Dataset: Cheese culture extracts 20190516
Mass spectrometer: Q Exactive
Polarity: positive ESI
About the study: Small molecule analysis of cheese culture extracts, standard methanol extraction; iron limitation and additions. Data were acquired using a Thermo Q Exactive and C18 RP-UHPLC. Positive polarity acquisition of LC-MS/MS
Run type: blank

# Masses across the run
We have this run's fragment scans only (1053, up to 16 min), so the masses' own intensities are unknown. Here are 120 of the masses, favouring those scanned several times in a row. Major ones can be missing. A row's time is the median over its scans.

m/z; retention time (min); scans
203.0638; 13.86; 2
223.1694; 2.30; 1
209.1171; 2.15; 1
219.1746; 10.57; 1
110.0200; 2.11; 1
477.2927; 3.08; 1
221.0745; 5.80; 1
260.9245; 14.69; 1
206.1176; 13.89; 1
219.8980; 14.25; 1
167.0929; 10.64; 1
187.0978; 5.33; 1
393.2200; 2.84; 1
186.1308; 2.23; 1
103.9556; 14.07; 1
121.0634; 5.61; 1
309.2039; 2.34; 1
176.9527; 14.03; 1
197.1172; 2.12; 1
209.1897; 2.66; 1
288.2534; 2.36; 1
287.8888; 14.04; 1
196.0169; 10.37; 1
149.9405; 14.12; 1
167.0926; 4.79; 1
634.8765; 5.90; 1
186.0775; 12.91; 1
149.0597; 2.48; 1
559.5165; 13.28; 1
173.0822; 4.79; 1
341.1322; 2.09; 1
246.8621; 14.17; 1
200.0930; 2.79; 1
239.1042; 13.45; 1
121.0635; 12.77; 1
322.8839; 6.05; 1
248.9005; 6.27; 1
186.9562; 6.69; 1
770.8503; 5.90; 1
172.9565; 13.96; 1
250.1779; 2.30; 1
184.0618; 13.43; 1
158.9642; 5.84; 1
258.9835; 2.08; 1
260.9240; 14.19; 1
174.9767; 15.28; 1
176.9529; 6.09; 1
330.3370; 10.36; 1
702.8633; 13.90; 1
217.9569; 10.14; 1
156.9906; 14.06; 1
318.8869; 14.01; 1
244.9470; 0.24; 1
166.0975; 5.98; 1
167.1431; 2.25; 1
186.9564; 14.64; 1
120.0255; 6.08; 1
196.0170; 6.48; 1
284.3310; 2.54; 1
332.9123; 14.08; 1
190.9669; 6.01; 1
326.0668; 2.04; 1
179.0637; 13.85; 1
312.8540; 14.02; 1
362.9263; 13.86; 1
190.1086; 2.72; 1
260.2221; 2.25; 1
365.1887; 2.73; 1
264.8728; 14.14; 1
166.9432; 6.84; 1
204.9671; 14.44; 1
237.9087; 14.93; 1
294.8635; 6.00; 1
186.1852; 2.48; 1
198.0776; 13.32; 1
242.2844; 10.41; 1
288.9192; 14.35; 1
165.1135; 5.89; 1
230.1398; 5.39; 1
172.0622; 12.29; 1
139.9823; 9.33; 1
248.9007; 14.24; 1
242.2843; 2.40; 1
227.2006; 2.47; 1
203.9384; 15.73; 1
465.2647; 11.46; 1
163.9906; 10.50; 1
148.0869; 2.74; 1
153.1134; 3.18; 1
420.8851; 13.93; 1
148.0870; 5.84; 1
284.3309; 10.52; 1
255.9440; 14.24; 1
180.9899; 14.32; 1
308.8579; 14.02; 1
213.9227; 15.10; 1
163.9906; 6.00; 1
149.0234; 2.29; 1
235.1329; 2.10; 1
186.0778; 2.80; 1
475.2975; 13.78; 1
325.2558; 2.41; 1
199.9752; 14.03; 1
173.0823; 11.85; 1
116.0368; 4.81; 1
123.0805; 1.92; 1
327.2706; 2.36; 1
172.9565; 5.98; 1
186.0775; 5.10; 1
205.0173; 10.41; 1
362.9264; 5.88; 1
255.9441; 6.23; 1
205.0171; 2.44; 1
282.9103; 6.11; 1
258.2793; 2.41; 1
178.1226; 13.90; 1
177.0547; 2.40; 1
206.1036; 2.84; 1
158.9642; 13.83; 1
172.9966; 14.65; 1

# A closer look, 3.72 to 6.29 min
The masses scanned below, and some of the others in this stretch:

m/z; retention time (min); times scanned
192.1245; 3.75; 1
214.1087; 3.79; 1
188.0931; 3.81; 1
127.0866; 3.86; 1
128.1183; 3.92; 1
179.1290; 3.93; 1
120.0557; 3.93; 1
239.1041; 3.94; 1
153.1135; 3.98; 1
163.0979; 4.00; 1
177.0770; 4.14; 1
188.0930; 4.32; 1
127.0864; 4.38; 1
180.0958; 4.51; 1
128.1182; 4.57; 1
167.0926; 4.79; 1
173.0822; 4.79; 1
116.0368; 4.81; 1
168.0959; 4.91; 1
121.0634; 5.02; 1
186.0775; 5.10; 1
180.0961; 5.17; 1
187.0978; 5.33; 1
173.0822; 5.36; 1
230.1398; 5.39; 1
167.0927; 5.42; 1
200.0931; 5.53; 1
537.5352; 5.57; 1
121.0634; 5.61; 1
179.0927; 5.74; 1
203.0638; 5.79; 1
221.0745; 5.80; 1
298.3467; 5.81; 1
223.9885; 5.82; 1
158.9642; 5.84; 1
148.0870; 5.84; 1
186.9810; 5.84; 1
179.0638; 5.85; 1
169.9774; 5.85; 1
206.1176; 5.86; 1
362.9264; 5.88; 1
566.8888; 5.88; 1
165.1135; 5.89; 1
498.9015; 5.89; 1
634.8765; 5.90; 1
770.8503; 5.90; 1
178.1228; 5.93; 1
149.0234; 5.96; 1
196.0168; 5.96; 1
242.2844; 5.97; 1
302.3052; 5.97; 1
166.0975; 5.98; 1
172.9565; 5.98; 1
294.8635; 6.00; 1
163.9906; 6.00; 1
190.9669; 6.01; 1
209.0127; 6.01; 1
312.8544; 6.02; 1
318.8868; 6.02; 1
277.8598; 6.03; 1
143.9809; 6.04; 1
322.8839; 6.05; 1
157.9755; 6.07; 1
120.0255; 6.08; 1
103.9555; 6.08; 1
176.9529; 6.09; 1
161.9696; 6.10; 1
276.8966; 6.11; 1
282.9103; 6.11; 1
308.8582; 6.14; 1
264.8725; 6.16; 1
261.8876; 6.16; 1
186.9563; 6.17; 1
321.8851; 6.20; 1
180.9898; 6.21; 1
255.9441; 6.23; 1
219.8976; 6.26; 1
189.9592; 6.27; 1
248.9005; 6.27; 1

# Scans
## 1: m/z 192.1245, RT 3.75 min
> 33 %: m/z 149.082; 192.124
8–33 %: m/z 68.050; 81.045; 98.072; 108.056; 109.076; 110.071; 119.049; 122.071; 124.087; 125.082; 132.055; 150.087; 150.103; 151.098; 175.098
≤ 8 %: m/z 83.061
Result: The ion is C9H14N5+. Confidence 0.98.
Peak assignments: 192.124: C9H14N5+ (precursor) | 175.098: C9H11N4+ (NH3 lost) | 151.098: C7H11N4+ (C2H3N lost) | 150.103: C8H12N3+ (CH2N2 lost) | 149.082: C7H9N4+ (C2H5N lost) | 132.055: C7H6N3+ (C2H8N2 lost) | 125.082: C5H9N4+ (C4H5N lost) | 124.087: C6H10N3+ (C3H4N2 lost) | 122.071: C6H8N3+ (C3H6N2 lost) | 110.071: C5H8N3+ (C4H6N2 lost) | 109.076: C6H9N2+ (C3H5N3 lost) | 108.056: C5H6N3+ (C4H8N2 lost) | 98.072: C4H8N3+ (C5H6N2 lost) | 83.061: C4H7N2+ (C5H7N3 lost) | 81.045: C4H5N2+ (C5H9N3 lost) | 68.050: C4H6N+ (C5H8N4 lost)

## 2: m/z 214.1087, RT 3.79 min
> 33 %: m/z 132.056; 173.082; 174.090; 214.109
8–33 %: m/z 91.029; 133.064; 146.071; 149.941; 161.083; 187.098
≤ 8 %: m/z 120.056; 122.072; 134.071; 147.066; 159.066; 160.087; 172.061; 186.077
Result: The ion is C11H12N5+. Confidence 1.00.
Peak assignments: 214.109: C11H12N5+ (precursor) | 187.098: C10H11N4+ (HCN lost) | 186.077: C9H8N5+ (C2H4 lost) | 174.090: C9H10N4+• | 173.082: C9H9N4+ (C2H3N lost) | 172.061: C8H6N5+ (C3H6 lost) | 161.083: C8H9N4+ (C3H3N lost) | 160.087: C9H10N3+ (C2H2N2 lost) | 159.066: C8H7N4+ (C3H5N lost) | 147.066: C7H7N4+ (C4H5N lost) | 146.071: C8H8N3+ (C3H4N2 lost) | 134.071: C7H8N3+ (C4H4N2 lost) | 133.064: C7H7N3+• | 132.056: C7H6N3+ (C4H6N2 lost) | 122.072: C6H8N3+ (C5H4N2 lost) | 120.056: C6H6N3+ (C5H6N2 lost) | 91.029: C5H3N2+ (C6H9N3 lost)

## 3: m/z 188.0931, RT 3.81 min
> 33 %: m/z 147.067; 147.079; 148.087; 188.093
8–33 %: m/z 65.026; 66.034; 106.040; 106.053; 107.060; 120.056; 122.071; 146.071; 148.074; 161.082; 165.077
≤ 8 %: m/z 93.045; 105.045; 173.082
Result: The ion is C9H10N5+. Confidence 0.98.
Peak assignments: 188.093: C9H10N5+ (precursor) | 161.082: C8H9N4+ (HCN lost) | 148.087: C8H10N3+ (CN2 lost) | 148.074: C7H8N4+• | 147.079: C8H9N3+• | 147.067: C7H7N4+ (C2H3N lost) | 146.071: C8H8N3+ (CH2N2 lost) | 122.071: C6H8N3+ (C3H2N2 lost) | 120.056: C6H6N3+ (C3H4N2 lost) | 107.060: C6H7N2+ (C3H3N3 lost) | 106.053: C6H6N2+• | 106.040: C5H4N3+ (C4H6N2 lost) | 105.045: C6H5N2+ (C3H5N3 lost) | 93.045: C5H5N2+ (C4H5N3 lost) | 66.034: C4H4N+ (C5H6N4 lost) | 65.026: C4H3N+•

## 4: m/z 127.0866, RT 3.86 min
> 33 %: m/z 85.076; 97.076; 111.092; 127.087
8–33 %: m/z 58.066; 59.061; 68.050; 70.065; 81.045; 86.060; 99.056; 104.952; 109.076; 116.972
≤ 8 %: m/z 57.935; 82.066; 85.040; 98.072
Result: The ion is C6H11N2O+. Confidence 1.00.
Peak assignments: 127.087: C6H11N2O+ (precursor) | 109.076: C6H9N2+ (H2O lost) | 99.056: C4H7N2O+ (C2H4 lost) | 97.076: C5H9N2+ (CH2O lost) | 86.060: C4H8NO+ (C2H3N lost) | 85.076: C4H9N2+ (C2H2O lost) | 85.040: C3H5N2O+ (C3H6 lost) | 82.066: C5H8N+ (CH3NO lost) | 81.045: C4H5N2+ (C2H6O lost) | 70.065: C4H8N+ (C2H3NO lost) | 68.050: C4H6N+ (C2H5NO lost) | 59.061: C2H7N2+ (C4H4O lost) | 58.066: C3H8N+ (C3H3NO lost)

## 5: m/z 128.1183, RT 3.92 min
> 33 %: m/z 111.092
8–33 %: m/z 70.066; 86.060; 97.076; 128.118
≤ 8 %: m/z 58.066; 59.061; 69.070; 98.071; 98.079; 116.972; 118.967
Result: The ion is C6H14N3+. Confidence 1.00.
Peak assignments: 128.118: C6H14N3+ (precursor) | 111.092: C6H11N2+ (NH3 lost) | 98.071: C4H8N3+ (C2H6 lost) | 97.076: C5H9N2+ (CH5N lost) | 70.066: C4H8N+ (C2H6N2 lost) | 69.070: C5H9+ (CH5N3 lost) | 59.061: C2H7N2+ (C4H7N lost) | 58.066: C3H8N+ (C3H6N2 lost)
Possible structures for C6H13N3 [M+H]+ (probability): (2-methyl-1,4,5,6-tetrahydropyrimidin-6-yl)methanamine, CC1=NCCC(CN)N1 0.06 | 3-(3-aminopropylamino)propanenitrile, N#CCCNCCCN 0.06 | other 0.88

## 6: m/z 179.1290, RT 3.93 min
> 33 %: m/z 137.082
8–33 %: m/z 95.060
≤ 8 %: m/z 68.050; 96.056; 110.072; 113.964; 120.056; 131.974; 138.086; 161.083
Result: The ion is C9H15N4+. Confidence 1.00.
Peak assignments: 137.082: C6H9N4+ (C3H6 lost) | 120.056: C6H6N3+ (C3H9N lost) | 95.060: C5H7N2+ (C4H8N2 lost)

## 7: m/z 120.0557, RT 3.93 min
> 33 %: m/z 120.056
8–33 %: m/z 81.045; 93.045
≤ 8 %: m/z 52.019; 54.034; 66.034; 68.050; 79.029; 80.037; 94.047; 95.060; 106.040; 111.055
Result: The ion is C6H6N3+. Confidence 1.00.
Peak assignments: 120.056: C6H6N3+ (precursor) | 106.040: C5H4N3+ (CH2 lost) | 93.045: C5H5N2+ (HCN lost) | 81.045: C4H5N2+ (C2HN lost) | 80.037: C4H4N2+• | 79.029: C4H3N2+ (C2H3N lost) | 66.034: C4H4N+ (C2H2N2 lost)

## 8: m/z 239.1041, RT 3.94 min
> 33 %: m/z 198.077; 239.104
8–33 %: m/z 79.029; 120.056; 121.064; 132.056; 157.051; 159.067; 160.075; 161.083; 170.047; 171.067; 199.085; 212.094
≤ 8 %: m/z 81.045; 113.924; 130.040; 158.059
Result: Best ion formula, uncertain: C12H11N6+. Confidence 0.79.
Peak assignments: 239.104: C12H11N6+ (precursor) | 212.094: C11H10N5+ (HCN lost) | 199.085: C10H9N5+• | 198.077: C10H8N5+ (C2H3N lost) | 171.067: C9H7N4+ (C3H4N2 lost) | 161.083: C8H9N4+ (C4H2N2 lost) | 160.075: C8H8N4+• | 159.067: C8H7N4+ (C4H4N2 lost) | 158.059: C8H6N4+• | 157.051: C8H5N4+ (C4H6N2 lost) | 132.056: C7H6N3+ (C5H5N3 lost) | 130.040: C7H4N3+ (C5H7N3 lost) | 121.064: C6H7N3+• | 120.056: C6H6N3+ (C6H5N3 lost) | 81.045: C4H5N2+ (C8H6N4 lost) | 79.029: C4H3N2+ (C8H8N4 lost)

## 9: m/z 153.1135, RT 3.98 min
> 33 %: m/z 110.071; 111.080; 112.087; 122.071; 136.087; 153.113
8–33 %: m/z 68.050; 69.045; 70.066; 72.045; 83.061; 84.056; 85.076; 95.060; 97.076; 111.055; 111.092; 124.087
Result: The ion is C7H13N4+. Confidence 0.98.
Peak assignments: 153.113: C7H13N4+ (precursor) | 136.087: C7H10N3+ (NH3 lost) | 124.087: C6H10N3+ (CH3N lost) | 122.071: C6H8N3+ (CH5N lost) | 112.087: C5H10N3+ (C2H3N lost) | 111.092: C6H11N2+ (CH2N2 lost) | 110.071: C5H8N3+ (C2H5N lost) | 97.076: C5H9N2+ (C2H4N2 lost) | 95.060: C5H7N2+ (C2H6N2 lost) | 85.076: C4H9N2+ (C3H4N2 lost) | 84.056: C3H6N3+ (C4H7N lost) | 83.061: C4H7N2+ (C3H6N2 lost) | 70.066: C4H8N+ (C3H5N3 lost) | 69.045: C3H5N2+ (C4H8N2 lost) | 68.050: C4H6N+ (C3H7N3 lost)

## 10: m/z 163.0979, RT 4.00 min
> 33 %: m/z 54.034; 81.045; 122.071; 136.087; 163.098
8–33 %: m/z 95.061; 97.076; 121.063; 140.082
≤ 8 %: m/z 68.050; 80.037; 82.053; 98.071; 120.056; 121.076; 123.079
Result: The ion is C8H11N4+. Confidence 1.00.
Peak assignments: 163.098: C8H11N4+ (precursor) | 136.087: C7H10N3+ (HCN lost) | 122.071: C6H8N3+ (C2H3N lost) | 121.076: C7H9N2+ (CH2N2 lost) | 121.063: C6H7N3+• | 120.056: C6H6N3+ (C2H5N lost) | 97.076: C5H9N2+ (C3H2N2 lost) | 95.061: C5H7N2+ (C3H4N2 lost) | 81.045: C4H5N2+ (C4H6N2 lost) | 54.034: C3H4N+ (C5H7N3 lost)

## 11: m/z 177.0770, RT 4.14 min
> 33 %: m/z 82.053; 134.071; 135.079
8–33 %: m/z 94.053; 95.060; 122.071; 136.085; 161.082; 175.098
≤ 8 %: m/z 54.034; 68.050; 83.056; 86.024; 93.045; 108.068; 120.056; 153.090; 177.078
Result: Best ion formula, uncertain: C8H9N4O+. Confidence 0.85.
Peak assignments: 177.078: C8H9N4O+ (precursor) | 135.079: C7H9N3+• | 134.071: C7H8N3+ (HNCO lost) | 122.071: C6H8N3+ (C2HNO lost) | 120.056: C6H6N3+ (C2H3NO lost) | 95.060: C5H7N2+ (C3H2N2O lost) | 94.053: C5H6N2+• | 93.045: C5H5N2+ (C3H4N2O lost) | 68.050: C4H6N+ (C4H3N3O lost) | 54.034: C3H4N+ (C5H5N3O lost)

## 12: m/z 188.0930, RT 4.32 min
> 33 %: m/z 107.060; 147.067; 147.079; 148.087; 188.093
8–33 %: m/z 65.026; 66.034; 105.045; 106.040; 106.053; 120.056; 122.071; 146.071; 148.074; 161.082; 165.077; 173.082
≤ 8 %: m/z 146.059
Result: Best ion formula, uncertain: C9H10N5+. Confidence 0.63.
Peak assignments: 188.093: C9H10N5+ (precursor) | 161.082: C8H9N4+ (HCN lost) | 148.087: C8H10N3+ (CN2 lost) | 148.074: C7H8N4+• | 147.079: C8H9N3+• | 147.067: C7H7N4+ (C2H3N lost) | 146.071: C8H8N3+ (CH2N2 lost) | 122.071: C6H8N3+ (C3H2N2 lost) | 120.056: C6H6N3+ (C3H4N2 lost) | 107.060: C6H7N2+ (C3H3N3 lost) | 106.053: C6H6N2+• | 106.040: C5H4N3+ (C4H6N2 lost) | 105.045: C6H5N2+ (C3H5N3 lost) | 66.034: C4H4N+ (C5H6N4 lost) | 65.026: C4H3N+•

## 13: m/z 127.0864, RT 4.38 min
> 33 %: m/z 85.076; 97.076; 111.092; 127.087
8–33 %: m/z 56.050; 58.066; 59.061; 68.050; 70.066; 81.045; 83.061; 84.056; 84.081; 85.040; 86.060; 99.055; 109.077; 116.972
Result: The ion is C6H11N2O+. Confidence 1.00.
Peak assignments: 127.087: C6H11N2O+ (precursor) | 109.077: C6H9N2+ (H2O lost) | 99.055: C4H7N2O+ (C2H4 lost) | 97.076: C5H9N2+ (CH2O lost) | 86.060: C4H8NO+ (C2H3N lost) | 85.076: C4H9N2+ (C2H2O lost) | 85.040: C3H5N2O+ (C3H6 lost) | 84.081: C5H10N+ (HNCO lost) | 83.061: C4H7N2+ (C2H4O lost) | 81.045: C4H5N2+ (C2H6O lost) | 70.066: C4H8N+ (C2H3NO lost) | 68.050: C4H6N+ (C2H5NO lost) | 59.061: C2H7N2+ (C4H4O lost) | 58.066: C3H8N+ (C3H3NO lost) | 56.050: C3H6N+ (C3H5NO lost)

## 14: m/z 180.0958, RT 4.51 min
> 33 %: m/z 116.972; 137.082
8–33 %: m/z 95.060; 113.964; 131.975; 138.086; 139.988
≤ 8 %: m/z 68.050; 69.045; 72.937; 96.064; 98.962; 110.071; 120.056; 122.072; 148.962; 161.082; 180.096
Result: Likely formula C8H10N4O ([M+H]+, ion C8H11N4O+). What was isolated is the M+1 isotope of that ion. Confidence 0.71.

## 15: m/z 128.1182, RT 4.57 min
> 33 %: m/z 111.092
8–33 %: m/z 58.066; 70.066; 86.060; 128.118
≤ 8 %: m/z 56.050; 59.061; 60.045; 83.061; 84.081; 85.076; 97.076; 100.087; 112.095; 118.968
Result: The ion is C6H14N3+. Confidence 1.00.
Peak assignments: 128.118: C6H14N3+ (precursor) | 111.092: C6H11N2+ (NH3 lost) | 100.087: C4H10N3+ (C2H4 lost) | 97.076: C5H9N2+ (CH5N lost) | 70.066: C4H8N+ (C2H6N2 lost) | 58.066: C3H8N+ (C3H6N2 lost)
Possible structures for C6H13N3 [M+H]+ (probability): (2-methyl-1,4,5,6-tetrahydropyrimidin-6-yl)methanamine, CC1=NCCC(CN)N1 0.06 | 3-(3-aminopropylamino)propanenitrile, N#CCCNCCCN 0.06 | other 0.88

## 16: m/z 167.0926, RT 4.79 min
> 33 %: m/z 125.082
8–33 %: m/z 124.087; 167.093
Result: Likely formula C7H10N4O ([M+H]+, ion C7H11N4O+). Confidence 0.94. Class: Organonitrogen compounds.
Peak assignments: 167.093: C7H11N4O+ (precursor) | 125.082: C5H9N4+ (C2H2O lost) | 124.087: C6H10N3+ (HNCO lost)
Possible structures for C7H10N4O [M+H]+ (probability): CC(=O)Nc1nc(C)nc(C)n1 (in silico) 0.06 | CC(=O)Nc1nnc(C)c(C)n1 (in silico) 0.05 | N-[6-(methylamino)pyrimidin-4-yl]acetamide, CNc1cc(NC(C)=O)ncn1 0.04 | other 0.85

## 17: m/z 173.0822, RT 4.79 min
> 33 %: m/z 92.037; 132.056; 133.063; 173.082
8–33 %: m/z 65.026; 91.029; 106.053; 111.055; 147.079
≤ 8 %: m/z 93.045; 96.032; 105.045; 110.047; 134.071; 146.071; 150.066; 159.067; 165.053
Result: The ion is C9H9N4+. Possibly formed in the source. Confidence 0.95.
Peak assignments: 173.082: C9H9N4+ (precursor) | 147.079: C8H9N3+• | 146.071: C8H8N3+ (HCN lost) | 133.063: C7H7N3+• | 132.056: C7H6N3+ (C2H3N lost) | 106.053: C6H6N2+• | 105.045: C6H5N2+ (C3H4N2 lost) | 92.037: C5H4N2+• | 91.029: C5H3N2+ (C4H6N2 lost)

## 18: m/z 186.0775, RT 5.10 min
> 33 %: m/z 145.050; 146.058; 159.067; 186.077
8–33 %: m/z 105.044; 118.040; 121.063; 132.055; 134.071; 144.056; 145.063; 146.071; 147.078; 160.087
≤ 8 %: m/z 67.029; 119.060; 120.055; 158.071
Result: The ion is C9H8N5+. Confidence 0.96.
Peak assignments: 186.077: C9H8N5+ (precursor) | 159.067: C8H7N4+ (HCN lost) | 146.071: C8H8N3+ (CN2 lost) | 146.058: C7H6N4+• | 145.063: C8H7N3+• | 145.050: C7H5N4+ (C2H3N lost) | 144.056: C8H6N3+ (CH2N2 lost) | 132.055: C7H6N3+ (C2H2N2 lost) | 120.055: C6H6N3+ (C3H2N2 lost) | 119.060: C7H7N2+ (C2HN3 lost) | 118.040: C6H4N3+ (C3H4N2 lost) | 105.044: C6H5N2+ (C3H3N3 lost) | 67.029: C3H3N2+ (C6H5N3 lost)

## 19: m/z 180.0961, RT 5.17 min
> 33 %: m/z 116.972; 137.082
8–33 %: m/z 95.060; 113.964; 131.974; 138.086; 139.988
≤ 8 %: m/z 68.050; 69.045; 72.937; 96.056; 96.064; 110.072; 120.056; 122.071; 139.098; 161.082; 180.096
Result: Likely formula C8H10N4O ([M+H]+, ion C8H11N4O+). What was isolated is the M+1 isotope of that ion. Confidence 0.85.

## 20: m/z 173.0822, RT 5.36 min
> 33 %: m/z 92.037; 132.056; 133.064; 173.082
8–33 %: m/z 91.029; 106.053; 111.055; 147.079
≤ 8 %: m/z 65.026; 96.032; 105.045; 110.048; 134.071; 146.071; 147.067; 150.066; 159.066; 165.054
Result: The ion is C9H9N4+. Possibly formed in the source. Confidence 0.96.
Peak assignments: 173.082: C9H9N4+ (precursor) | 147.079: C8H9N3+• | 146.071: C8H8N3+ (HCN lost) | 133.064: C7H7N3+• | 132.056: C7H6N3+ (C2H3N lost) | 106.053: C6H6N2+• | 105.045: C6H5N2+ (C3H4N2 lost) | 92.037: C5H4N2+• | 91.029: C5H3N2+ (C4H6N2 lost)

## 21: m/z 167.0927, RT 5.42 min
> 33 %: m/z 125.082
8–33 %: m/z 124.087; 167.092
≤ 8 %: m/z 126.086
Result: Likely formula C7H10N4O ([M+H]+, ion C7H11N4O+). Confidence 0.95. Class: Organonitrogen compounds.
Peak assignments: 167.092: C7H11N4O+ (precursor) | 125.082: C5H9N4+ (C2H2O lost) | 124.087: C6H10N3+ (HNCO lost)
Possible structures for C7H10N4O [M+H]+ (probability): CC(=O)Nc1nc(C)nc(C)n1 (in silico) 0.06 | CC(=O)Nc1nnc(C)c(C)n1 (in silico) 0.05 | N-[6-(methylamino)pyrimidin-4-yl]acetamide, CNc1cc(NC(C)=O)ncn1 0.04 | other 0.85

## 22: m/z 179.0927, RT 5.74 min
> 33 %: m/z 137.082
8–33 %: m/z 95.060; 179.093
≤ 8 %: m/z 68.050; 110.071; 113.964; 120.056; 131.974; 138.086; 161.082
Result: The ion is C8H11N4O+. Confidence 1.00.
Peak assignments: 179.093: C8H11N4O+ (precursor) | 137.082: C6H9N4+ (C2H2O lost) | 95.060: C5H7N2+ (C3H4N2O lost) | 68.050: C4H6N+ (C4H5N3O lost)

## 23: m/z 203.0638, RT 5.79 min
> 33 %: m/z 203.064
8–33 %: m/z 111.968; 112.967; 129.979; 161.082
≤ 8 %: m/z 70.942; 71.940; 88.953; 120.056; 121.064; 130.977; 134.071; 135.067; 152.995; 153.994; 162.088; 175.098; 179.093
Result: Not annotated.

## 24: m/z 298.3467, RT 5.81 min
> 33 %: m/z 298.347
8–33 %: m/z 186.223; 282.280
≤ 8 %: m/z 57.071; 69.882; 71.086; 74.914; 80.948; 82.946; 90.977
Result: The ion is C20H44N+. Confidence 0.96. Class: Organonitrogen compounds.
Peak assignments: 298.347: C20H44N+ (precursor) | 186.223: C12H28N+ (C8H16 lost) | 71.086: C5H11+ | 57.071: C4H9+

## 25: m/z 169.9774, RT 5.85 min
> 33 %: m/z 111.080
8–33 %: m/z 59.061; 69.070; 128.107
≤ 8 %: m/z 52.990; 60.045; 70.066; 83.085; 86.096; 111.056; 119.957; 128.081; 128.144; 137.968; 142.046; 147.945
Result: No confident match or formula.

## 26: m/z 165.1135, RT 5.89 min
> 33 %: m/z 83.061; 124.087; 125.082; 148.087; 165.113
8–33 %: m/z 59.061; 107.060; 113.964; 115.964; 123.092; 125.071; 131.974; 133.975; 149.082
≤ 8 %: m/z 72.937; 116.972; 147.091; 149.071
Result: The ion is C8H13N4+. Confidence 1.00.
Peak assignments: 165.113: C8H13N4+ (precursor) | 149.082: C7H9N4+ (CH4 lost) | 148.087: C8H10N3+ (NH3 lost) | 125.082: C5H9N4+ (C3H4 lost) | 124.087: C6H10N3+ (C2H3N lost) | 123.092: C7H11N2+ (CH2N2 lost) | 107.060: C6H7N2+ (C2H6N2 lost) | 83.061: C4H7N2+ (C4H6N2 lost) | 59.061: C2H7N2+ (C6H6N2 lost)

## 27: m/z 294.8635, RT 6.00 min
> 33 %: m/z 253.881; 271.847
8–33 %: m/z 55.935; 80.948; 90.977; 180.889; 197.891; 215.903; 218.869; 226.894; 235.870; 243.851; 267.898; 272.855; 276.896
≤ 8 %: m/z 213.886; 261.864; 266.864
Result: Likely inorganic or metal-containing ion. Confidence 0.80.

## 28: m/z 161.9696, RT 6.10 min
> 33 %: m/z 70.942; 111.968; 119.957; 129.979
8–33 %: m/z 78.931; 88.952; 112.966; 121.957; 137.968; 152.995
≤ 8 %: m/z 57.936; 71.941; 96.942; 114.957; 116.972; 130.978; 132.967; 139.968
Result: Likely inorganic or metal-containing ion. Confidence 0.80.

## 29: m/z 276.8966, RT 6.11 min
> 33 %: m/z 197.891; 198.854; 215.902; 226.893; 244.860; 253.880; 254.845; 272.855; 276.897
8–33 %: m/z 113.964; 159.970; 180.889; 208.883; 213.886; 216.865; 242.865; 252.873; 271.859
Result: Likely inorganic or metal-containing ion. Confidence 0.80.

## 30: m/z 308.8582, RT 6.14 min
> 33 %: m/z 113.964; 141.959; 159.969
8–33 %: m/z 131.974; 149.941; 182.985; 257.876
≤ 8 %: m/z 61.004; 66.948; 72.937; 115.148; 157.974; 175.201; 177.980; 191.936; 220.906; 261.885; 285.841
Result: Likely inorganic or metal-containing ion. Confidence 0.80.

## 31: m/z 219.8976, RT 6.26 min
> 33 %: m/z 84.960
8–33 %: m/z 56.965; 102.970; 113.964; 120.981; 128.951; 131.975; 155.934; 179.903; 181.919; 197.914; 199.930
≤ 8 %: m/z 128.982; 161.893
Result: Likely inorganic or metal-containing ion. Confidence 0.80.

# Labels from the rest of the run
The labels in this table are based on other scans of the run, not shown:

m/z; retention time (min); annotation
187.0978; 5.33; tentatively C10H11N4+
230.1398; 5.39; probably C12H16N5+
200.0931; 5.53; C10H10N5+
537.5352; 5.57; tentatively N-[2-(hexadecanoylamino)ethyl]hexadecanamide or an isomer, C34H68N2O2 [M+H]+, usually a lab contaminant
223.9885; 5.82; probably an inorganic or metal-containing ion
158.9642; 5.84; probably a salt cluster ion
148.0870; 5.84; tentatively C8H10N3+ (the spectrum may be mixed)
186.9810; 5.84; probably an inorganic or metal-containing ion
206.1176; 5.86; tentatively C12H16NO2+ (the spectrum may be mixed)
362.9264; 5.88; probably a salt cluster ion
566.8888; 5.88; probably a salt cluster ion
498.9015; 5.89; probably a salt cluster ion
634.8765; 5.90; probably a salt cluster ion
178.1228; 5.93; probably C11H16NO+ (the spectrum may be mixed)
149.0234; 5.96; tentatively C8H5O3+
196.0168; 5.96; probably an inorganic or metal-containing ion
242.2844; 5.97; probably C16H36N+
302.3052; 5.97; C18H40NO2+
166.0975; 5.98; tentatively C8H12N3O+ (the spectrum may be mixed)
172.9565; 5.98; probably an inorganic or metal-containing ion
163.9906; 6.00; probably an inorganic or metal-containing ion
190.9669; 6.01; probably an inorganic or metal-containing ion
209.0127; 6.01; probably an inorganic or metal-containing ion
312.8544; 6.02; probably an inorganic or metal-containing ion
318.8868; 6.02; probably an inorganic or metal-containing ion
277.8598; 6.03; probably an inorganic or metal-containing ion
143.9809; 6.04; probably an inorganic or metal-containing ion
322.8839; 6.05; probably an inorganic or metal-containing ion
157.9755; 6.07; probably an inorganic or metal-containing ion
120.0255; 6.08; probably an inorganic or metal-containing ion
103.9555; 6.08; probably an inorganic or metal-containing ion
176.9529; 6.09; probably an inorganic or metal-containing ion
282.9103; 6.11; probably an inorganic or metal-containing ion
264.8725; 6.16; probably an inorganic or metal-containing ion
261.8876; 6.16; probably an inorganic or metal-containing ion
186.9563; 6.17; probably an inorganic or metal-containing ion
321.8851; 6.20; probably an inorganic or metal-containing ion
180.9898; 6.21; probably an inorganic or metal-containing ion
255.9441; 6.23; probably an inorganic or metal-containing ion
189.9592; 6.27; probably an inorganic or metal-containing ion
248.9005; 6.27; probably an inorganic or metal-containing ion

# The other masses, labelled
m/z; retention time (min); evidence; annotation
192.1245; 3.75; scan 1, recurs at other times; C9H14N5+ (perhaps background, or a peak's tail)
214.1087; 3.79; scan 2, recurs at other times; C11H12N5+ (perhaps background, or a peak's tail)
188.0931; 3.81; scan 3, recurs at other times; C9H10N5+ (perhaps background, or a peak's tail)
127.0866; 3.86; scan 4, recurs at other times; C6H11N2O+ (perhaps background, or a peak's tail)
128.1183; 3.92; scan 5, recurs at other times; C6H14N3+ (perhaps background, or a peak's tail)
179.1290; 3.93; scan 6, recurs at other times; C9H15N4+ (perhaps background, or a peak's tail)
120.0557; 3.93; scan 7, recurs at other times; C6H6N3+ (perhaps background, or a peak's tail)
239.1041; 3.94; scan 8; tentatively C12H11N6+
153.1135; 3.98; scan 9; C7H13N4+
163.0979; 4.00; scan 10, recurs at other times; C8H11N4+ (perhaps background, or a peak's tail)
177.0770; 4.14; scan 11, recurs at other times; tentatively C8H9N4O+ (perhaps background, or a peak's tail)
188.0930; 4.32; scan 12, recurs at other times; tentatively C9H10N5+ (perhaps background, or a peak's tail)
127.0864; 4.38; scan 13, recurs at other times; C6H11N2O+ (perhaps background, or a peak's tail)
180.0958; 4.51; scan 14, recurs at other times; perhaps an isotope peak of C8H11N4O+ (perhaps background, or a peak's tail)
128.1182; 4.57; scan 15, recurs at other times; C6H14N3+ (perhaps background, or a peak's tail)
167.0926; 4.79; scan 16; probably C7H10N4O [M+H]+
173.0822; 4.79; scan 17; probably C9H9N4+
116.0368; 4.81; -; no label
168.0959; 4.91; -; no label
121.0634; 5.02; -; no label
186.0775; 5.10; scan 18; C9H8N5+
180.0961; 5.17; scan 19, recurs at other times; perhaps an isotope peak of C8H11N4O+ (perhaps background, or a peak's tail)
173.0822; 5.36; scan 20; probably C9H9N4+
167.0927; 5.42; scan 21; probably C7H10N4O [M+H]+
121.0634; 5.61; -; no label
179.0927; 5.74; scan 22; C8H11N4O+
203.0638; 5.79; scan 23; no label
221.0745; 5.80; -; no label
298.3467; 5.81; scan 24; C20H44N+
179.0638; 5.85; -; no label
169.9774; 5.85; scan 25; no label
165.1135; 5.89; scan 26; C8H13N4+
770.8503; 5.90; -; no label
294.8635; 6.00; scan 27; probably an inorganic or metal-containing ion
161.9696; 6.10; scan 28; probably an inorganic or metal-containing ion
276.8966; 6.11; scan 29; probably an inorganic or metal-containing ion
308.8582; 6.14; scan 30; probably an inorganic or metal-containing ion
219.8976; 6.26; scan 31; probably an inorganic or metal-containing ion